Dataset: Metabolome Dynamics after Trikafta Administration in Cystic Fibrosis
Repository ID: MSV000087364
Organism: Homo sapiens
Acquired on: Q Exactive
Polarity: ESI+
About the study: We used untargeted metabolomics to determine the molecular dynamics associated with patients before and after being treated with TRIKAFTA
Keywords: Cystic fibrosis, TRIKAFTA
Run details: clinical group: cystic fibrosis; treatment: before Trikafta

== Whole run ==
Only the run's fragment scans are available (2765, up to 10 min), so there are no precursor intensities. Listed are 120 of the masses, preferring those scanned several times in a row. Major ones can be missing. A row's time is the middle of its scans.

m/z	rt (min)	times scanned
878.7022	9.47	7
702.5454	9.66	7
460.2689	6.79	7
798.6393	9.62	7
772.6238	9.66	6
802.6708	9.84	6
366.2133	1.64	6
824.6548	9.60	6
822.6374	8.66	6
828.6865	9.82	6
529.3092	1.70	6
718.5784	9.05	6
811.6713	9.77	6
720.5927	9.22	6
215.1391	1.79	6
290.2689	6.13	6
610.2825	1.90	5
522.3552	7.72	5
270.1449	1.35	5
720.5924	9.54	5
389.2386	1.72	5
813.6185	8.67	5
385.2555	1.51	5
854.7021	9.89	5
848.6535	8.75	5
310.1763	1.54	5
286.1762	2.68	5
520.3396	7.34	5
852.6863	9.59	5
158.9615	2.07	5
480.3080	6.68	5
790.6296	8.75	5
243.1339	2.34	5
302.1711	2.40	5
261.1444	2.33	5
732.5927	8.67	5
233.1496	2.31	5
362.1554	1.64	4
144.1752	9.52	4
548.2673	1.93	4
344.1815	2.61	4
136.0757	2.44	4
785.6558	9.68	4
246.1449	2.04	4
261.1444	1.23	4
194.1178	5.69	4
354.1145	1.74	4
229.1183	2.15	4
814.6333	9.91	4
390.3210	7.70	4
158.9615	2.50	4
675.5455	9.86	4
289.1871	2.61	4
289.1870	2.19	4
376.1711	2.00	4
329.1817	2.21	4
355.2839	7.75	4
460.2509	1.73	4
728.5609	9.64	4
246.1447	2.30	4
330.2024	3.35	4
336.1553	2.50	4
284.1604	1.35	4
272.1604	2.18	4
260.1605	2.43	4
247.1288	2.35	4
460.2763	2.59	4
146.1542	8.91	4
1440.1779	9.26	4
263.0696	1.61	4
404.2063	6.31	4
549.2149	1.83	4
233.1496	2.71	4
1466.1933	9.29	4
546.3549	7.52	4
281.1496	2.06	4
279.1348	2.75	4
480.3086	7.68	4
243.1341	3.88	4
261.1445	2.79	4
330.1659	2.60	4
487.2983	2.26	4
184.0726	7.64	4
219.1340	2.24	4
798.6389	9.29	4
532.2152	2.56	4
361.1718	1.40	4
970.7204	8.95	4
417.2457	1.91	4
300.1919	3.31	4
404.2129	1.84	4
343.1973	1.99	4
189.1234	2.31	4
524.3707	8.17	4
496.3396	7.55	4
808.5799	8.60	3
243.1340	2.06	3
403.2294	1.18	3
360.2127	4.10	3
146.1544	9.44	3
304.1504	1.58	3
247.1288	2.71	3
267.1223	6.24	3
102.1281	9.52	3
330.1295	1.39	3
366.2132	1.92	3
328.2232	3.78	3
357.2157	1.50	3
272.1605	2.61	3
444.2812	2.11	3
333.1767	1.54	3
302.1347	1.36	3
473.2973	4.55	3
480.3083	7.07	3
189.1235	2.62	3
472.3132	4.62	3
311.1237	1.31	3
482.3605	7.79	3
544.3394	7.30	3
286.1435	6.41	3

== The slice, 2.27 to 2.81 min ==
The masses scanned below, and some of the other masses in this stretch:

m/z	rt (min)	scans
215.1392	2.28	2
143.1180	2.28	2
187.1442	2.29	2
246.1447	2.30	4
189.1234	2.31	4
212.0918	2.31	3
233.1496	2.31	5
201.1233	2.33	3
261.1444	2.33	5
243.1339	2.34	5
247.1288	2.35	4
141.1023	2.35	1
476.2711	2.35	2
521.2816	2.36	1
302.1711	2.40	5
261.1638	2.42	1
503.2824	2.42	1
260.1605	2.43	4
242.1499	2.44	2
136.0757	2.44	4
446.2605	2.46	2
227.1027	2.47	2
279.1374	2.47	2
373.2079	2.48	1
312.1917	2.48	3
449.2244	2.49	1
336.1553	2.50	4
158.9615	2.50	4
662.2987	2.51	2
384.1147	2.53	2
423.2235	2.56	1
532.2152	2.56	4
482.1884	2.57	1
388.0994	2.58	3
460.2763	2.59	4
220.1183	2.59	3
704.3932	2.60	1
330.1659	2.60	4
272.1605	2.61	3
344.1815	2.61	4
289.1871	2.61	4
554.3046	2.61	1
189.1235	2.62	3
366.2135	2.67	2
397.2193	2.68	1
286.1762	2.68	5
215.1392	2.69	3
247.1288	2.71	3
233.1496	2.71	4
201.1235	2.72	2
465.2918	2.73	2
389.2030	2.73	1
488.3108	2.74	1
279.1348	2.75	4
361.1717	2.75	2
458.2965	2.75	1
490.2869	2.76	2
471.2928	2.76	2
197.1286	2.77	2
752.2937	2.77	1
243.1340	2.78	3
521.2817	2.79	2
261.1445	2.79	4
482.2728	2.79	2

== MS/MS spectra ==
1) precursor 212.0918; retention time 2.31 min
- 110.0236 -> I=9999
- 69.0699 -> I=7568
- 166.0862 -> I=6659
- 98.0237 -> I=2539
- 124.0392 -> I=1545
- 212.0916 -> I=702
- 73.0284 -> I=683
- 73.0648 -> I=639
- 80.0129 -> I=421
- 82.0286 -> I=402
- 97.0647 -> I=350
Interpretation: Composition C10H14NO4+; not identified further. Class: Carboxylic acids and derivatives. Possibly formed in the source.
Assigned peaks:
  69.0699 = C5H9+ (loss of C5H5NO4)
  73.0284 = C3H5O2+ (loss of C7H9NO2)
  73.0648 = C4H9O+ (loss of C6H5NO3)
  80.0129 = C4H2NO+ (loss of C6H12O3)
  82.0286 = C4H4NO+ (loss of C6H10O3)
  98.0237 = C4H4NO2+ (loss of C6H10O2)
  110.0236 = C5H4NO2+ (loss of C5H10O2)
  124.0392 = C6H6NO2+ (loss of C4H8O2)
  166.0862 = C9H12NO2+ (loss of CH2O2)
  212.0916 = precursor

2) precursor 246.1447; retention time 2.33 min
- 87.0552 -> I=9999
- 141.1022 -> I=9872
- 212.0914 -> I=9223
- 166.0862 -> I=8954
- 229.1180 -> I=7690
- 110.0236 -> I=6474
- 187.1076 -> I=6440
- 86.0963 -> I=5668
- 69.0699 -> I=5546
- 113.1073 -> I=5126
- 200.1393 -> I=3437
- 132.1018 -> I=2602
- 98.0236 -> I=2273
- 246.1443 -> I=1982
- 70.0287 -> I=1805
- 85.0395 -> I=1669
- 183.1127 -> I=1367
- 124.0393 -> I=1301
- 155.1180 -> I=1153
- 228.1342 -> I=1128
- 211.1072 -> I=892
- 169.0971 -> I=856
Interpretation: Likely formula C10H19N3O4 ([M+H]+, ion C10H20N3O4+).
Possible structures for C10H19N3O4 [M+H]+ (probability):
  0.18 Asparaginyl-Isoleucine, CCC(C)C(NC(=O)C(N)CC(N)=O)C(=O)O
  0.04 Asn-Leu, CC(C)CC(NC(=O)C(N)CC(N)=O)C(=O)O
  0.78 other
Assigned peaks:
  69.0699 = C5H9+ (loss of C5H11N3O4)
  70.0287 = C3H4NO+ (loss of C7H16N2O3)
  85.0395 = C3H5N2O+ (loss of C7H15NO3)
  86.0963 = C5H12N+ (loss of C5H8N2O4)
  87.0552 = C3H7N2O+ (loss of C7H13NO3)
  98.0236 = C4H4NO2+ (loss of C6H16N2O2)
  110.0236 = C5H4NO2+
  113.1073 = C6H13N2+ (loss of C4H7NO4)
  124.0393 = C6H6NO2+
  132.1018 = C6H14NO2+ (loss of C4H6N2O2)
  141.1022 = C7H13N2O+ (loss of C3H7NO3)
  155.1180 = C8H15N2O+ (loss of C2H5NO3)
  166.0862 = C9H12NO2+
  169.0971 = C8H13N2O2+ (loss of C2H7NO2)
  183.1127 = C9H15N2O2+ (loss of CH5NO2)
  187.1076 = C8H15N2O3+ (loss of C2H5NO)
  200.1393 = C9H18N3O2+ (loss of CH2O2)
  211.1072 = C10H15N2O3+ (loss of H2O + NH3)
  228.1342 = C10H18N3O3+ (loss of H2O)
  229.1180 = C10H17N2O4+ (loss of NH3)
  246.1443 = precursor

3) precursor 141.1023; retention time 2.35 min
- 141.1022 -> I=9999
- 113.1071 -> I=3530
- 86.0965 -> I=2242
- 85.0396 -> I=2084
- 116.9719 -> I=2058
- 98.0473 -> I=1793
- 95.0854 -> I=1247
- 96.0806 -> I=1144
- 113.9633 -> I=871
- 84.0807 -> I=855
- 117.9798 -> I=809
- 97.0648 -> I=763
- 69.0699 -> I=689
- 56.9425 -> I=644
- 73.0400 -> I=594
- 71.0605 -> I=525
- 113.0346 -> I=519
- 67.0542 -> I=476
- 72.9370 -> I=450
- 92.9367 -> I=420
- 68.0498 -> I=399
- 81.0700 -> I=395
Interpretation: Composition C7H13N2O+; not identified further. Possibly formed in the source.
Assigned peaks:
  67.0542 = C5H7+ (loss of C2H6N2O)
  68.0498 = C4H6N+ (loss of C3H7NO)
  69.0699 = C5H9+ (loss of C2H4N2O)
  71.0605 = C3H7N2+ (loss of C4H6O)
  73.0400 = C2H5N2O+ (loss of C5H8)
  81.0700 = C6H9+ (loss of CH4N2O)
  84.0807 = C5H10N+ (loss of C2H3NO)
  85.0396 = C3H5N2O+ (loss of C4H8)
  86.0965 = C5H12N+ (loss of C2HNO)
  96.0806 = C6H10N+ (loss of CH3NO)
  97.0648 = C6H9O+ (loss of CH4N2)
  113.1071 = C6H13N2+ (loss of CO)
  141.1022 = precursor

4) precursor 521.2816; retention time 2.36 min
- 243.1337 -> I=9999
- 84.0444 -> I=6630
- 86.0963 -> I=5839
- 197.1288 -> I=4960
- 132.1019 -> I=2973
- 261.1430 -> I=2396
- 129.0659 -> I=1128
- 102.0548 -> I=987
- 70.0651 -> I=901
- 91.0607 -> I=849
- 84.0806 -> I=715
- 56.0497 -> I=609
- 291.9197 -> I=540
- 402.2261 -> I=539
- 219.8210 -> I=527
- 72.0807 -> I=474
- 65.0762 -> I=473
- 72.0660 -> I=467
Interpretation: Composition C22H41N4O10+; not identified further.
Assigned peaks:
  56.0497 = C3H6N+
  70.0651 = C4H8N+
  72.0807 = C4H10N+
  84.0444 = C4H6NO+
  84.0806 = C5H10N+
  86.0963 = C5H12N+
  102.0548 = C4H8NO2+
  129.0659 = C5H9N2O2+
  132.1019 = C6H14NO2+
  197.1288 = C10H17N2O2+
  243.1337 = C11H19N2O4+

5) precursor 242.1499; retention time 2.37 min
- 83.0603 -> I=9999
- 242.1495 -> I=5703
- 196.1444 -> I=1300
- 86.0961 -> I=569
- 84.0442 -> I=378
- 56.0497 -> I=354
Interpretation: Composition C11H20N3O3+; not identified further.
Assigned peaks:
  83.0603 = C4H7N2+ (loss of C7H13NO3)
  86.0961 = C5H12N+ (loss of C6H8N2O3)
  196.1444 = C10H18N3O+ (loss of CH2O2)
  242.1495 = precursor

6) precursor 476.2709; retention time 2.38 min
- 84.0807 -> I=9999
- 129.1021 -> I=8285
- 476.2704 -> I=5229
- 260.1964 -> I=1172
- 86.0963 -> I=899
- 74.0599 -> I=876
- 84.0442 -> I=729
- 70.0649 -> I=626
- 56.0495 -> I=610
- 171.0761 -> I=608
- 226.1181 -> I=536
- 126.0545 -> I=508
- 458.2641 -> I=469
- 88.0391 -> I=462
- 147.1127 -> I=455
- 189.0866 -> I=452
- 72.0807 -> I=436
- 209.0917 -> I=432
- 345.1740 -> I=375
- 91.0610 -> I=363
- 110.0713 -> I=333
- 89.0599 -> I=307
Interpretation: Likely formula C20H37N5O8 ([M+H]+, ion C20H38N5O8+). Class: Polypeptides.
Possible structures for C20H37N5O8 [M+H]+ (probability):
  0.09 CC(C)CC(NC(=O)C(CCCCN)NC(=O)C(CC(=O)O)NC(=O)C(N)C(C)O)C(=O)O (in silico)
  0.04 CCC(C)C(NC(=O)C(CCCCN)NC(=O)C(CC(=O)O)NC(=O)C(N)C(C)O)C(=O)O (in silico)
  0.87 other
Assigned peaks:
  56.0495 = C3H6N+
  70.0649 = C4H8N+
  72.0807 = C4H10N+
  74.0599 = C3H8NO+
  84.0442 = C4H6NO+
  84.0807 = C5H10N+
  86.0963 = C5H12N+
  88.0391 = C3H6NO2+
  126.0545 = C6H8NO2+
  129.1021 = C6H13N2O+
  147.1127 = C6H15N2O2+
  171.0761 = C7H11N2O3+
  189.0866 = C7H13N2O4+
  209.0917 = C10H13N2O3+
  226.1181 = C10H16N3O3+
  260.1964 = C12H26N3O3+
  476.2704 = precursor

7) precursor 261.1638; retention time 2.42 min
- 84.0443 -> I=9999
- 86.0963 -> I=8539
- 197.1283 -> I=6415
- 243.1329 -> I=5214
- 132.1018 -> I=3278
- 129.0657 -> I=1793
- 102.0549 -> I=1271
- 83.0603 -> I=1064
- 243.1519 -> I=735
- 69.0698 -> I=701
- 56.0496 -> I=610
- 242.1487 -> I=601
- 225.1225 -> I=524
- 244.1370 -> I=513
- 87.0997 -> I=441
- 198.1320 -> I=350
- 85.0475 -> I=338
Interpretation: Likely formula C11H21N3O4 ([M+H]+, ion C11H22N3O4+). What was isolated is the M+1 isotope of that ion.

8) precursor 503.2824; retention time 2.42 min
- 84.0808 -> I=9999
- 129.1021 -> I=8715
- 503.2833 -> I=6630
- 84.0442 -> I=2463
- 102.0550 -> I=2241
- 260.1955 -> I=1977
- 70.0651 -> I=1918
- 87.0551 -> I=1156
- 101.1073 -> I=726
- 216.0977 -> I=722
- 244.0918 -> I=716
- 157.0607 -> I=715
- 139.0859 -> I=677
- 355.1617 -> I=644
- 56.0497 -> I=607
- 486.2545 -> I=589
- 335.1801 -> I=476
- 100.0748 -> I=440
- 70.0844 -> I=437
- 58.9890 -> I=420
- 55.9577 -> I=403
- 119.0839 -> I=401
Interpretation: Low-mass fragments fit 157.0607 C6H9N2O3+, 129.1021 C6H13N2O+, 102.0550 C4H8NO2+, 101.1073 C5H13N2+, 87.0551 C3H7N2O+, 84.0808 C5H10N+, 84.0442 C4H6NO+, 70.0651 C4H8N+, 56.0497 C3H6N+. Formula candidates: C21H39N6O8+, score 0.21.

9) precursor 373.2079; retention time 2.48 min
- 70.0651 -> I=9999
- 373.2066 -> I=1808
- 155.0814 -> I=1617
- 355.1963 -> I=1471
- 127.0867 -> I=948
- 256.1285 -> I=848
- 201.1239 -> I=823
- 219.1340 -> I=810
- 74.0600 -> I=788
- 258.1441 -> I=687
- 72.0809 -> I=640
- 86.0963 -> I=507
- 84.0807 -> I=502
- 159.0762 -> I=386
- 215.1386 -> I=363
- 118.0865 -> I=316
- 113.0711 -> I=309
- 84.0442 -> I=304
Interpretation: Likely formula C16H28N4O6 ([M+H]+, ion C16H29N4O6+).
Possible structures for C16H28N4O6 [M+H]+ (probability):
  0.22 CC(C)C(NC(=O)C(NC(=O)CNC(=O)C1CCCN1)C(C)O)C(=O)O (in silico)
  0.78 other
Assigned peaks:
  70.0651 = C4H8N+
  72.0809 = C4H10N+
  74.0600 = C3H8NO+
  84.0807 = C5H10N+
  86.0963 = C5H12N+
  127.0867 = C6H11N2O+
  155.0814 = C7H11N2O2+
  201.1239 = C9H17N2O3+ (loss of C7H12N2O3)
  219.1340 = C9H19N2O4+ (loss of C7H10N2O2)
  256.1285 = C11H18N3O4+ (loss of C5H11NO2)
  258.1441 = C11H20N3O4+ (loss of C5H9NO2)
  355.1963 = C16H27N4O5+ (loss of H2O)
  373.2066 = precursor

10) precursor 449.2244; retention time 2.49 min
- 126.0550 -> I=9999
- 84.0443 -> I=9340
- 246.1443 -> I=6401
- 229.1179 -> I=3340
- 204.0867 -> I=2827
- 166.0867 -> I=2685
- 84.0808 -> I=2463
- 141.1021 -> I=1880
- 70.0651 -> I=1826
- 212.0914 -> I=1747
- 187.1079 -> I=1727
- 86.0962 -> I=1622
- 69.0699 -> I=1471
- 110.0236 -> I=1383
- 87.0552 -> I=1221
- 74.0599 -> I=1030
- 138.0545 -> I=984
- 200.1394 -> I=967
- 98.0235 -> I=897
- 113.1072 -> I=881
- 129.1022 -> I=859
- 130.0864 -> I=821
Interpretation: Likely formula C18H32N4O9 ([M+H]+, ion C18H33N4O9+).
Possible structures for C18H32N4O9 [M+H]+ (probability):
  0.09 CCC(C)C(NC(=O)C(N)CC(=O)NC1OC(CO)C(O)C(O)C1NC(C)=O)C(=O)O (in silico)
  0.03 CC(=O)NC1C(NC(=O)CC(N)C(=O)NC(CC(C)C)C(=O)O)OC(CO)C(O)C1O (in silico)
  0.88 other
Assigned peaks:
  69.0699 = C5H9+
  70.0651 = C4H8N+
  74.0599 = C3H8NO+
  84.0443 = C4H6NO+
  84.0808 = C5H10N+
  86.0962 = C5H12N+
  87.0552 = C3H7N2O+
  98.0235 = C4H4NO2+
  110.0236 = C5H4NO2+
  113.1072 = C6H13N2+
  126.0550 = C6H8NO2+
  129.1022 = C6H13N2O+
  130.0864 = C6H12NO2+
  138.0545 = C7H8NO2+
  141.1021 = C7H13N2O+
  166.0867 = C9H12NO2+
  187.1079 = C8H15N2O3+
  200.1394 = C9H18N3O2+
  204.0867 = C8H14NO5+
  212.0914 = C10H14NO4+
  229.1179 = C10H17N2O4+
  246.1443 = C10H20N3O4+

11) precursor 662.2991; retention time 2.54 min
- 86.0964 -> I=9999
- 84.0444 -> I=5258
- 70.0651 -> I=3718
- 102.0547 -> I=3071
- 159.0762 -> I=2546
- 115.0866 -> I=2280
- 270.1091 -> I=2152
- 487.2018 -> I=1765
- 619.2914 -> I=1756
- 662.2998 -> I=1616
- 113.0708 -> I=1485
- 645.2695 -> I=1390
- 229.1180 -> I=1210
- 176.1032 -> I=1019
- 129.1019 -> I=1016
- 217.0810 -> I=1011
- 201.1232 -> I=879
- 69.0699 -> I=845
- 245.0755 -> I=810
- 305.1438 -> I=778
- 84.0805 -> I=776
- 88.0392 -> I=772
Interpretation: Mass differences fit HNCO to 619.2914. Low-mass fragments fit 159.0762 C6H11N2O3+, 115.0866 C5H11N2O+, 113.0708 C5H9N2O+, 102.0547 C4H8NO2+, 88.0392 C3H6NO2+, 86.0964 C5H12N+, 84.0805 C5H10N+, 84.0444 C4H6NO+, 70.0651 C4H8N+, 69.0699 C5H9+. Formula candidates: C26H44N7O13+, score 0.21; C37H45ClN3O6+, score 0.08.

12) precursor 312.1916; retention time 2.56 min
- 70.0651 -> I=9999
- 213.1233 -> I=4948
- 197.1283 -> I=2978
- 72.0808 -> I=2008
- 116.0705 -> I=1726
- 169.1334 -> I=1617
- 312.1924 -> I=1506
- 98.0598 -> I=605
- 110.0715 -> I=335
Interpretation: [M+H]+, C15H25N3O4, C(=O)(C1CCCN1C(=O)C(N)C(C)C)N1CCCC1C(=O)O, Val-pro-pro [level 2].
Assigned peaks:
  70.0651 = C4H8N+ pyrrolinium (proline/pyrrolidine immonium)
  72.0808 = C4H10N+ valine immonium
  116.0705 = C5H10NO2+ (loss of C10H16N2O2)
  169.1334 = C9H17N2O+ (loss of C6H9NO3)
  197.1283 = C10H17N2O2+ (loss of C5H9NO2)
  213.1233 = C10H17N2O3+ (loss of C5H9NO)
  312.1924 = precursor

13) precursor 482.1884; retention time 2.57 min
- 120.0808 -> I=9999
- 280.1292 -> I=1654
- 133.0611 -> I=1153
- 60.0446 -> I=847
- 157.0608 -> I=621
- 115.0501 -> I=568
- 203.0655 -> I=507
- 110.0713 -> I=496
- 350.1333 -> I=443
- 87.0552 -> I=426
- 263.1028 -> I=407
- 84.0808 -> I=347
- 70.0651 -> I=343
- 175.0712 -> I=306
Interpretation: Likely formula C20H27N5O9 ([M+H]+, ion C20H28N5O9+).
Possible structures for C20H27N5O9 [M+H]+ (probability):
  0.11 NC(=O)CC(NC(=O)C(Cc1ccccc1)NC(=O)C(CC(=O)O)NC(=O)C(N)CO)C(=O)O (in silico)
  0.07 NC(=O)CC(NC(=O)C(Cc1ccccc1)NC(=O)C(CO)NC(=O)C(N)CC(=O)O)C(=O)O (in silico)
  0.82 other
Assigned peaks:
  60.0446 = C2H6NO+
  87.0552 = C3H7N2O+
  110.0713 = C5H8N3+
  115.0501 = C4H7N2O2+
  120.0808 = C8H10N+
  133.0611 = C4H9N2O3+
  157.0608 = C6H9N2O3+
  203.0655 = C7H11N2O5+
  263.1028 = C13H15N2O4+
  280.1292 = C13H18N3O4+
  350.1333 = C16H20N3O6+ (loss of C4H8N2O3)

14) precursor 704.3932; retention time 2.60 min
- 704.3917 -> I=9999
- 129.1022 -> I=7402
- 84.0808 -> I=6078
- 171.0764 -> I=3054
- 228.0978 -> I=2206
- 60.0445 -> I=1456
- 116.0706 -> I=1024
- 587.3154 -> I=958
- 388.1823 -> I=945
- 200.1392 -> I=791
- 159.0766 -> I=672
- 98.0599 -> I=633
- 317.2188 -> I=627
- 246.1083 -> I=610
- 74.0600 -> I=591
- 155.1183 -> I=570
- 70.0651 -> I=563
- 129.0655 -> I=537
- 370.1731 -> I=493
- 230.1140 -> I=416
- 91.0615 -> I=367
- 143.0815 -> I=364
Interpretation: Low-mass fragments fit 171.0764 C7H11N2O3+, 159.0766 C6H11N2O3+, 155.1183 C8H15N2O+, 129.1022 C6H13N2O+, 129.0655 C5H9N2O2+, 116.0706 C5H10NO2+, 98.0599 C5H8NO+, 84.0808 C5H10N+, 74.0600 C3H8NO+, 70.0651 C4H8N+, 60.0445 C2H6NO+. Formula candidates: C28H58N5O15+, score 0.14.

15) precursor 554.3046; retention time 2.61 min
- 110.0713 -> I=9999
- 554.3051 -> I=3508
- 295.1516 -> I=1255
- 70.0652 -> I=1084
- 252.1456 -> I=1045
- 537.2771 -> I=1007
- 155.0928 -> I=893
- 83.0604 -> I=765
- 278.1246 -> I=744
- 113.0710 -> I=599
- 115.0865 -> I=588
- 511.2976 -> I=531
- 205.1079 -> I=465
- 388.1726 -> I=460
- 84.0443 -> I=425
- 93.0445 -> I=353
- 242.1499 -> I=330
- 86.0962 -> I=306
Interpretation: Formula only (level 4): ion C23H40N9O7+; adduct uncertain.
Assigned peaks:
  70.0652 = C4H8N+
  83.0604 = C4H7N2+
  84.0443 = C4H6NO+
  110.0713 = C5H8N3+
  113.0710 = C5H9N2O+
  115.0865 = C5H11N2O+
  155.0928 = C6H11N4O+
  252.1456 = C11H18N5O2+
  278.1246 = C12H16N5O3+
  295.1516 = C12H19N6O3+
  511.2976 = C22H39N8O6+ (loss of HNCO)
  537.2771 = C23H37N8O7+ (loss of NH3)
  554.3051 = precursor

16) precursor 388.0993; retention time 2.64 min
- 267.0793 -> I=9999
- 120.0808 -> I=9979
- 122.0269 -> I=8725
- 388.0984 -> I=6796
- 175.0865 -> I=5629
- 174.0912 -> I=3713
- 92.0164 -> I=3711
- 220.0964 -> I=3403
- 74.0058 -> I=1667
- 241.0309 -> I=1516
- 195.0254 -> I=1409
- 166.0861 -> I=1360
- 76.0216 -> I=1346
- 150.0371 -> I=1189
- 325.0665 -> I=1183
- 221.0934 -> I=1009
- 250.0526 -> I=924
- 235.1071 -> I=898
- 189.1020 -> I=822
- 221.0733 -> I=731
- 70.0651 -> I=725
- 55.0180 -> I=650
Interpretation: Likely formula C15H21N3O5S2 ([M+H]+, ion C15H22N3O5S2+).
Possible structures for C15H21N3O5S2 [M+H]+ (probability):
  0.19 NC(CSSCC(N)C(=O)NC(Cc1ccccc1)C(=O)O)C(=O)O (in silico)
  0.81 other
Assigned peaks:
  55.0180 = C3H3O+
  70.0651 = C4H8N+
  74.0058 = C2H4NS+
  76.0216 = C2H6NS+
  92.0164 = C2H6NOS+
  120.0808 = C8H10N+
  122.0269 = C3H8NO2S+
  150.0371 = C8H8NS+
  166.0861 = C9H12NO2+
  174.0912 = C11H12NO+
  175.0865 = C10H11N2O+
  189.1020 = C11H13N2O+ (loss of C4H9NO4S2)
  220.0964 = C12H14NO3+ (loss of C3H8N2O2S2)
  221.0733 = C11H13N2OS+ (loss of C4H9NO4S)
  235.1071 = C12H15N2O3+ (loss of C3H7NO2S2)
  250.0526 = C12H12NO3S+ (loss of C3H10N2O2S)
  267.0793 = C12H15N2O3S+ (loss of C3H7NO2S)
  325.0665 = C14H17N2O3S2+ (loss of CH5NO2)
  388.0984 = precursor

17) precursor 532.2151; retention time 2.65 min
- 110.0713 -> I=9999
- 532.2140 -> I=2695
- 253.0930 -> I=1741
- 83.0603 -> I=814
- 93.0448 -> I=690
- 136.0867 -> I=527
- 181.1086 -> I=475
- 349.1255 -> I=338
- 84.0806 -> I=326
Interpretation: Likely formula C23H29N7O8 ([M+H]+, ion C23H30N7O8+).
Possible structures for C23H29N7O8 [M+H]+ (probability):
  0.17 NC(=O)CC(NC(=O)C(CC(=O)O)NC(=O)C(N)Cc1cnc[nH]1)C(=O)NC(Cc1ccccc1)C(=O)O (in silico)
  0.83 other
Assigned peaks:
  83.0603 = C4H7N2+
  93.0448 = C5H5N2+
  110.0713 = C5H8N3+
  136.0867 = C7H10N3+
  181.1086 = C8H13N4O+
  253.0930 = C10H13N4O4+
  532.2140 = precursor

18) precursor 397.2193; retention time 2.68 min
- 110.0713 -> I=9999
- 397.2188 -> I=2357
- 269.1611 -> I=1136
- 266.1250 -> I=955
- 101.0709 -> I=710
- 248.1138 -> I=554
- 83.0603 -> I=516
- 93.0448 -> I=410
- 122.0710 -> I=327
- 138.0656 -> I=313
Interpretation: Tentatively CC(C)CC(NC(=O)C(CCC(N)=O)NC(=O)C(N)Cc1cnc[nH]1)C(=O)O or a related isomer (C17H28N6O5, [M+H]+). Class: Polypeptides.
Assigned peaks:
  83.0603 = C4H7N2+
  93.0448 = C5H5N2+
  101.0709 = C4H9N2O+
  110.0713 = C5H8N3+
  248.1138 = C11H14N5O2+ (loss of C6H15NO3)
  266.1250 = C11H16N5O3+ (loss of C6H13NO2)
  269.1611 = C12H21N4O3+ (loss of C5H8N2O2)
  397.2188 = precursor

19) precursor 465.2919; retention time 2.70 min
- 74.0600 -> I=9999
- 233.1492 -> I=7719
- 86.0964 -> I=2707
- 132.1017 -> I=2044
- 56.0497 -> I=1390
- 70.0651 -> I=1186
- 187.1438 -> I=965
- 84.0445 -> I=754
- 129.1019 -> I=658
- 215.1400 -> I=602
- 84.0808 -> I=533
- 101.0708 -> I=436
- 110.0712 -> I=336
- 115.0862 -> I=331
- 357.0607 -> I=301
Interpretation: Composition C20H41N4O8+; not identified further.
Assigned peaks:
  56.0497 = C3H6N+
  70.0651 = C4H8N+
  74.0600 = C3H8NO+
  84.0445 = C4H6NO+
  84.0808 = C5H10N+
  86.0964 = C5H12N+
  101.0708 = C4H9N2O+
  129.1019 = C6H13N2O+
  132.1017 = C6H14NO2+
  187.1438 = C9H19N2O2+
  233.1492 = C10H21N2O4+

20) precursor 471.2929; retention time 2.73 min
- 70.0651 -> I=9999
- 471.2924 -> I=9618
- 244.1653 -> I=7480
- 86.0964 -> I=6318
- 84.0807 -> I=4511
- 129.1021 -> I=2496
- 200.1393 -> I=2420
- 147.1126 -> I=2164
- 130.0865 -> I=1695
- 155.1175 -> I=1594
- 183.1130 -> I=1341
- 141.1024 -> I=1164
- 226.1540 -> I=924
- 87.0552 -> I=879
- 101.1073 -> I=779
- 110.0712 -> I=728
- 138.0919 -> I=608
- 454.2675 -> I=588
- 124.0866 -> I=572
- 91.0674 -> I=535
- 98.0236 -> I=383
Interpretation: Formula candidates: C21H39N6O6+, score 0.57. If right, neutral C21H38N6O6, [M+H]+. Assuming C21H39N6O6+: peaks explained: 454.2675 C21H36N5O6+, 244.1653 C11H22N3O3+, 226.1540 C11H20N3O2+, 200.1393 C9H18N3O2+, 183.1130 C9H15N2O2+, 155.1175 C8H15N2O+, 147.1126 C6H15N2O2+, 141.1024 C7H13N2O+, 138.0919 C8H12NO+, 130.0865 C6H12NO2+, 129.1021 C6H13N2O+, 124.0866 C6H10N3+, 110.0712 C5H8N3+, 101.1073 C5H13N2+, 87.0552 C3H7N2O+, 86.0964 C5H12N+, 84.0807 C5H10N+, 70.0651 C4H8N+.

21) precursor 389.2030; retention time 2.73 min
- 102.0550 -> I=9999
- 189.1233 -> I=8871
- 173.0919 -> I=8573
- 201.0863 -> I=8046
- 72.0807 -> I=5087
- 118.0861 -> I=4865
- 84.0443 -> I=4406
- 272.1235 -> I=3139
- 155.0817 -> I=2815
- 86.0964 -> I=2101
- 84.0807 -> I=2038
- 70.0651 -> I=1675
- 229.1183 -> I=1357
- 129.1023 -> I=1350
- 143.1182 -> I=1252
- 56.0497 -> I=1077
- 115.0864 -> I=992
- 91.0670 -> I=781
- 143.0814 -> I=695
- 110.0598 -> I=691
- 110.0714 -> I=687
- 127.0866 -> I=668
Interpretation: Likely formula C16H28N4O7 ([M+H]+, ion C16H29N4O7+).
Assigned peaks:
  56.0497 = C3H6N+
  70.0651 = C4H8N+
  72.0807 = C4H10N+
  84.0443 = C4H6NO+
  84.0807 = C5H10N+
  86.0964 = C5H12N+
  102.0550 = C4H8NO2+
  110.0598 = C6H8NO+
  110.0714 = C5H8N3+
  115.0864 = C5H11N2O+
  118.0861 = C5H12NO2+
  127.0866 = C6H11N2O+
  129.1023 = C6H13N2O+
  143.0814 = C6H11N2O2+
  143.1182 = C7H15N2O+
  155.0817 = C7H11N2O2+
  173.0919 = C7H13N2O3+
  189.1233 = C8H17N2O3+
  201.0863 = C8H13N2O4+ (loss of C8H16N2O3)
  229.1183 = C10H17N2O4+ (loss of C6H12N2O3)
  272.1235 = C11H18N3O5+ (loss of C5H11NO2)

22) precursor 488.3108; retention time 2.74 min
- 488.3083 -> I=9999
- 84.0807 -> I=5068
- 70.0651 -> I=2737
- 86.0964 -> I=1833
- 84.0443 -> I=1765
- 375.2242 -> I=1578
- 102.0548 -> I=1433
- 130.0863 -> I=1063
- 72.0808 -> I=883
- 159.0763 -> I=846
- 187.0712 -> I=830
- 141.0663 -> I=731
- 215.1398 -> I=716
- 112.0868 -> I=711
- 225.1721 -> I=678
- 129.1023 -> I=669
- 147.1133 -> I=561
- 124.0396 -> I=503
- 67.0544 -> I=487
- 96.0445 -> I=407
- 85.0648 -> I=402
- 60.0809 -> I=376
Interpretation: Low-mass fragments fit 159.0763 C6H11N2O3+, 141.0663 C6H9N2O2+, 130.0863 C6H12NO2+, 129.1023 C6H13N2O+, 124.0396 C6H6NO2+, 112.0868 C5H10N3+, 102.0548 C4H8NO2+, 96.0445 C5H6NO+, 86.0964 C5H12N+, 85.0648 C5H9O+, 84.0807 C5H10N+, 84.0443 C4H6NO+, 72.0808 C4H10N+, 70.0651 C4H8N+, 67.0544 C5H7+, 60.0809 C3H10N+. Formula candidates: C27H42N3O5+, score 0.43.

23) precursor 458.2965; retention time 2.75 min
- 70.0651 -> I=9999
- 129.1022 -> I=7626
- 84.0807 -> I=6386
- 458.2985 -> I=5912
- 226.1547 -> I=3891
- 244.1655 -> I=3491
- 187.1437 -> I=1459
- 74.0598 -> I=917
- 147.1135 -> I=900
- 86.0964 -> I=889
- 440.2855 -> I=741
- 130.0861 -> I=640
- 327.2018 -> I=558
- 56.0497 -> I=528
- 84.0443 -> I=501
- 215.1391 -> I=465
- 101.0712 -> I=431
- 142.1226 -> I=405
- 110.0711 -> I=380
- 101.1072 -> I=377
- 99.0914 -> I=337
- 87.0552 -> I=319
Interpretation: Likely formula C21H39N5O6 ([M+H]+, ion C21H40N5O6+).
Possible structures for C21H39N5O6 [M+H]+ (probability):
  0.12 CC(C)CC(N)C(=O)NC(C(=O)N1CCCC1C(=O)NC(CCCCN)C(=O)O)C(C)O (in silico)
  0.88 other
Assigned peaks:
  56.0497 = C3H6N+
  70.0651 = C4H8N+
  74.0598 = C3H8NO+
  84.0443 = C4H6NO+
  84.0807 = C5H10N+
  86.0964 = C5H12N+
  101.0712 = C4H9N2O+
  129.1022 = C6H13N2O+
  130.0861 = C6H12NO2+
  142.1226 = C8H16NO+
  147.1135 = C6H15N2O2+
  187.1437 = C9H19N2O2+
  215.1391 = C10H19N2O3+
  226.1547 = C11H20N3O2+
  244.1655 = C11H22N3O3+
  327.2018 = C15H27N4O4+ (loss of C6H13NO2)
  440.2855 = C21H38N5O5+ (loss of H2O)
  458.2985 = precursor

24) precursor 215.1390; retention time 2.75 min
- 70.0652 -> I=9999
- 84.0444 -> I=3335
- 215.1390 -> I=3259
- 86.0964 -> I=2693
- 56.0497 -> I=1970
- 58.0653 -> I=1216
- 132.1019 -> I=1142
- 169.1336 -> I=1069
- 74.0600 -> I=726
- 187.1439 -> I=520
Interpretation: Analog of Pro-ile (CCC(C)C(NC(=O)C1CCCN1)C(=O)O); mass difference -14.0157, -CH2. So [M+H]+ of C10H18N2O3. The link is tentative.
Assigned peaks:
  56.0497 = C3H6N+ (loss of C7H13NO3)
  58.0653 = C3H8N+ (loss of C7H11NO3)
  70.0652 = C4H8N+ (loss of C6H11NO3)
  84.0444 = C4H6NO+ (loss of C6H13NO2)
  86.0964 = C5H12N+ (loss of C5H7NO3)
  132.1019 = C6H14NO2+ (loss of C4H5NO)
  169.1336 = C9H17N2O+ (loss of CH2O2)
  215.1390 = precursor

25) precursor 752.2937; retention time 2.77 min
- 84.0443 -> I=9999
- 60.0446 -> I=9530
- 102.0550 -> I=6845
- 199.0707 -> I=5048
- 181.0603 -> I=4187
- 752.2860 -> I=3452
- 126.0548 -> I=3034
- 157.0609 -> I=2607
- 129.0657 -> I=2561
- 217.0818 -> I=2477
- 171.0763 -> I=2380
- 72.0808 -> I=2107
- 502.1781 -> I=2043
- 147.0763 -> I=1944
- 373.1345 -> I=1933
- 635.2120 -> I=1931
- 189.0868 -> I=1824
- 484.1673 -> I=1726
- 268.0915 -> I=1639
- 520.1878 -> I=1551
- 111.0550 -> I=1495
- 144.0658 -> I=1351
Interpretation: Low-mass fragments fit 171.0763 C7H11N2O3+, 157.0609 C6H9N2O3+, 147.0763 C5H11N2O3+, 144.0658 C6H10NO3+, 129.0657 C5H9N2O2+, 126.0548 C6H8NO2+, 111.0550 C5H7N2O+, 102.0550 C4H8NO2+, 84.0443 C4H6NO+, 72.0808 C4H10N+, 60.0446 C2H6NO+.

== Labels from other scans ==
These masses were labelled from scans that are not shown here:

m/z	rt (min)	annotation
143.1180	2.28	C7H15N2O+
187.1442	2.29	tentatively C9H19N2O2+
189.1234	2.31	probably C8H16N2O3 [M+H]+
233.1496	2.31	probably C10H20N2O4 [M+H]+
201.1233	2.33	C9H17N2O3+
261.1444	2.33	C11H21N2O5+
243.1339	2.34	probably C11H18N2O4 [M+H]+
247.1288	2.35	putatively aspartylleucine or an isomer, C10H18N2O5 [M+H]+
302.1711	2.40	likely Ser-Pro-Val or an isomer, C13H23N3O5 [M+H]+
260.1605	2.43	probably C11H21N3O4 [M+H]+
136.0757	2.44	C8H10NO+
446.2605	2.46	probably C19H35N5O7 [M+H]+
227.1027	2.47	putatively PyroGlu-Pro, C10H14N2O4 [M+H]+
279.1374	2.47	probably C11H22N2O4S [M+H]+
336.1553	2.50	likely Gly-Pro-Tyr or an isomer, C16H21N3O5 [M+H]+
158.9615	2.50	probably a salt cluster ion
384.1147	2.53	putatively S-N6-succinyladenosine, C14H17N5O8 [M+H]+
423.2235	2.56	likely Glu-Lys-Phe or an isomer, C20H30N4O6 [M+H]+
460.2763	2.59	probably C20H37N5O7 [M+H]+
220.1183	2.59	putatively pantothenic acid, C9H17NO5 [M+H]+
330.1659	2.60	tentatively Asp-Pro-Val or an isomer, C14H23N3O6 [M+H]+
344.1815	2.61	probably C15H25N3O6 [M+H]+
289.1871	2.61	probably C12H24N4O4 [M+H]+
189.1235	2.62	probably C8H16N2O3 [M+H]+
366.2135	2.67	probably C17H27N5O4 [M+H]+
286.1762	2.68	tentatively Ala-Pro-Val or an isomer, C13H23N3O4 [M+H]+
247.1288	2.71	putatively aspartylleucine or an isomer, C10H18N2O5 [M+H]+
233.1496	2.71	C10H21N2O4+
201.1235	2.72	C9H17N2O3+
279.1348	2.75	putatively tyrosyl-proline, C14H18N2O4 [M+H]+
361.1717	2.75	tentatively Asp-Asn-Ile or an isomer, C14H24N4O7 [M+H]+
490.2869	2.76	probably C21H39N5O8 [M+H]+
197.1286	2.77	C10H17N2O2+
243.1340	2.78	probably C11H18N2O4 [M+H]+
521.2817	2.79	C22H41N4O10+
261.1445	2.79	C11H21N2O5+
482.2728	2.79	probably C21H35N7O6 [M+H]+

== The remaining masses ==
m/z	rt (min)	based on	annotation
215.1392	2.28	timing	probably [M+H-H2O]+ of the molecule that gives 233.1496 (C10H20N2O4)
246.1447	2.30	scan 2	probably C10H19N3O4 [M+H]+
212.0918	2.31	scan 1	C10H14NO4+
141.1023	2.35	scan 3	C7H13N2O+
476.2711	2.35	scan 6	probably C20H37N5O8 [M+H]+
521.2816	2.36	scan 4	C22H41N4O10+
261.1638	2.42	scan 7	perhaps an isotope peak of C11H22N3O4+
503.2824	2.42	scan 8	unknown
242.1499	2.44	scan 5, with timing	probably [M+H-H2O]+ of the molecule that gives 260.1605 (C11H21N3O4)
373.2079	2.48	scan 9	probably C16H28N4O6 [M+H]+
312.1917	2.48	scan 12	putatively Val-pro-pro, C15H25N3O4 [M+H]+
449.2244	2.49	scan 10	probably C18H32N4O9 [M+H]+
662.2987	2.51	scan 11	unknown
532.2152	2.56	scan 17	probably C23H29N7O8 [M+H]+
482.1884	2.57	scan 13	probably C20H27N5O9 [M+H]+
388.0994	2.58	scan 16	probably C15H21N3O5S2 [M+H]+
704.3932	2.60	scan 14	unknown
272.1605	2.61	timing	probably [M+H-NH3]+ of the molecule that gives 289.1871 (C12H24N4O4)
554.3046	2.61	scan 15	C23H40N9O7+
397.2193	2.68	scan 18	tentatively CC(C)CC(NC(=O)C(CCC(N)=O)NC(=O)C(N)Cc1cnc[nH]1)C(=O)O or an isomer, C17H28N6O5 [M+H]+
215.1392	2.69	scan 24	probably C10H18N2O3 [M+H]+
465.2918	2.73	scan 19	C20H41N4O8+
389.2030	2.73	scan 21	probably C16H28N4O7 [M+H]+
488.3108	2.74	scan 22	unknown
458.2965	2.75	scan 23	probably C21H39N5O6 [M+H]+
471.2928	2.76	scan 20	unknown
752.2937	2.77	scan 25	unknown

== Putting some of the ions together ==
- At 2.31 min, 2 masses probably come from one molecule, C10H20N2O4: 233.1496 [M+H]+ and 215.1392 [M+H-H2O]+.
- At 2.43 min, 2 masses probably come from one molecule, C11H21N3O4: 260.1605 [M+H]+ and 242.1499 [M+H-H2O]+.
- At 2.61 min, 2 masses probably come from one molecule, C12H24N4O4: 289.1871 [M+H]+ and 272.1605 [M+H-NH3]+.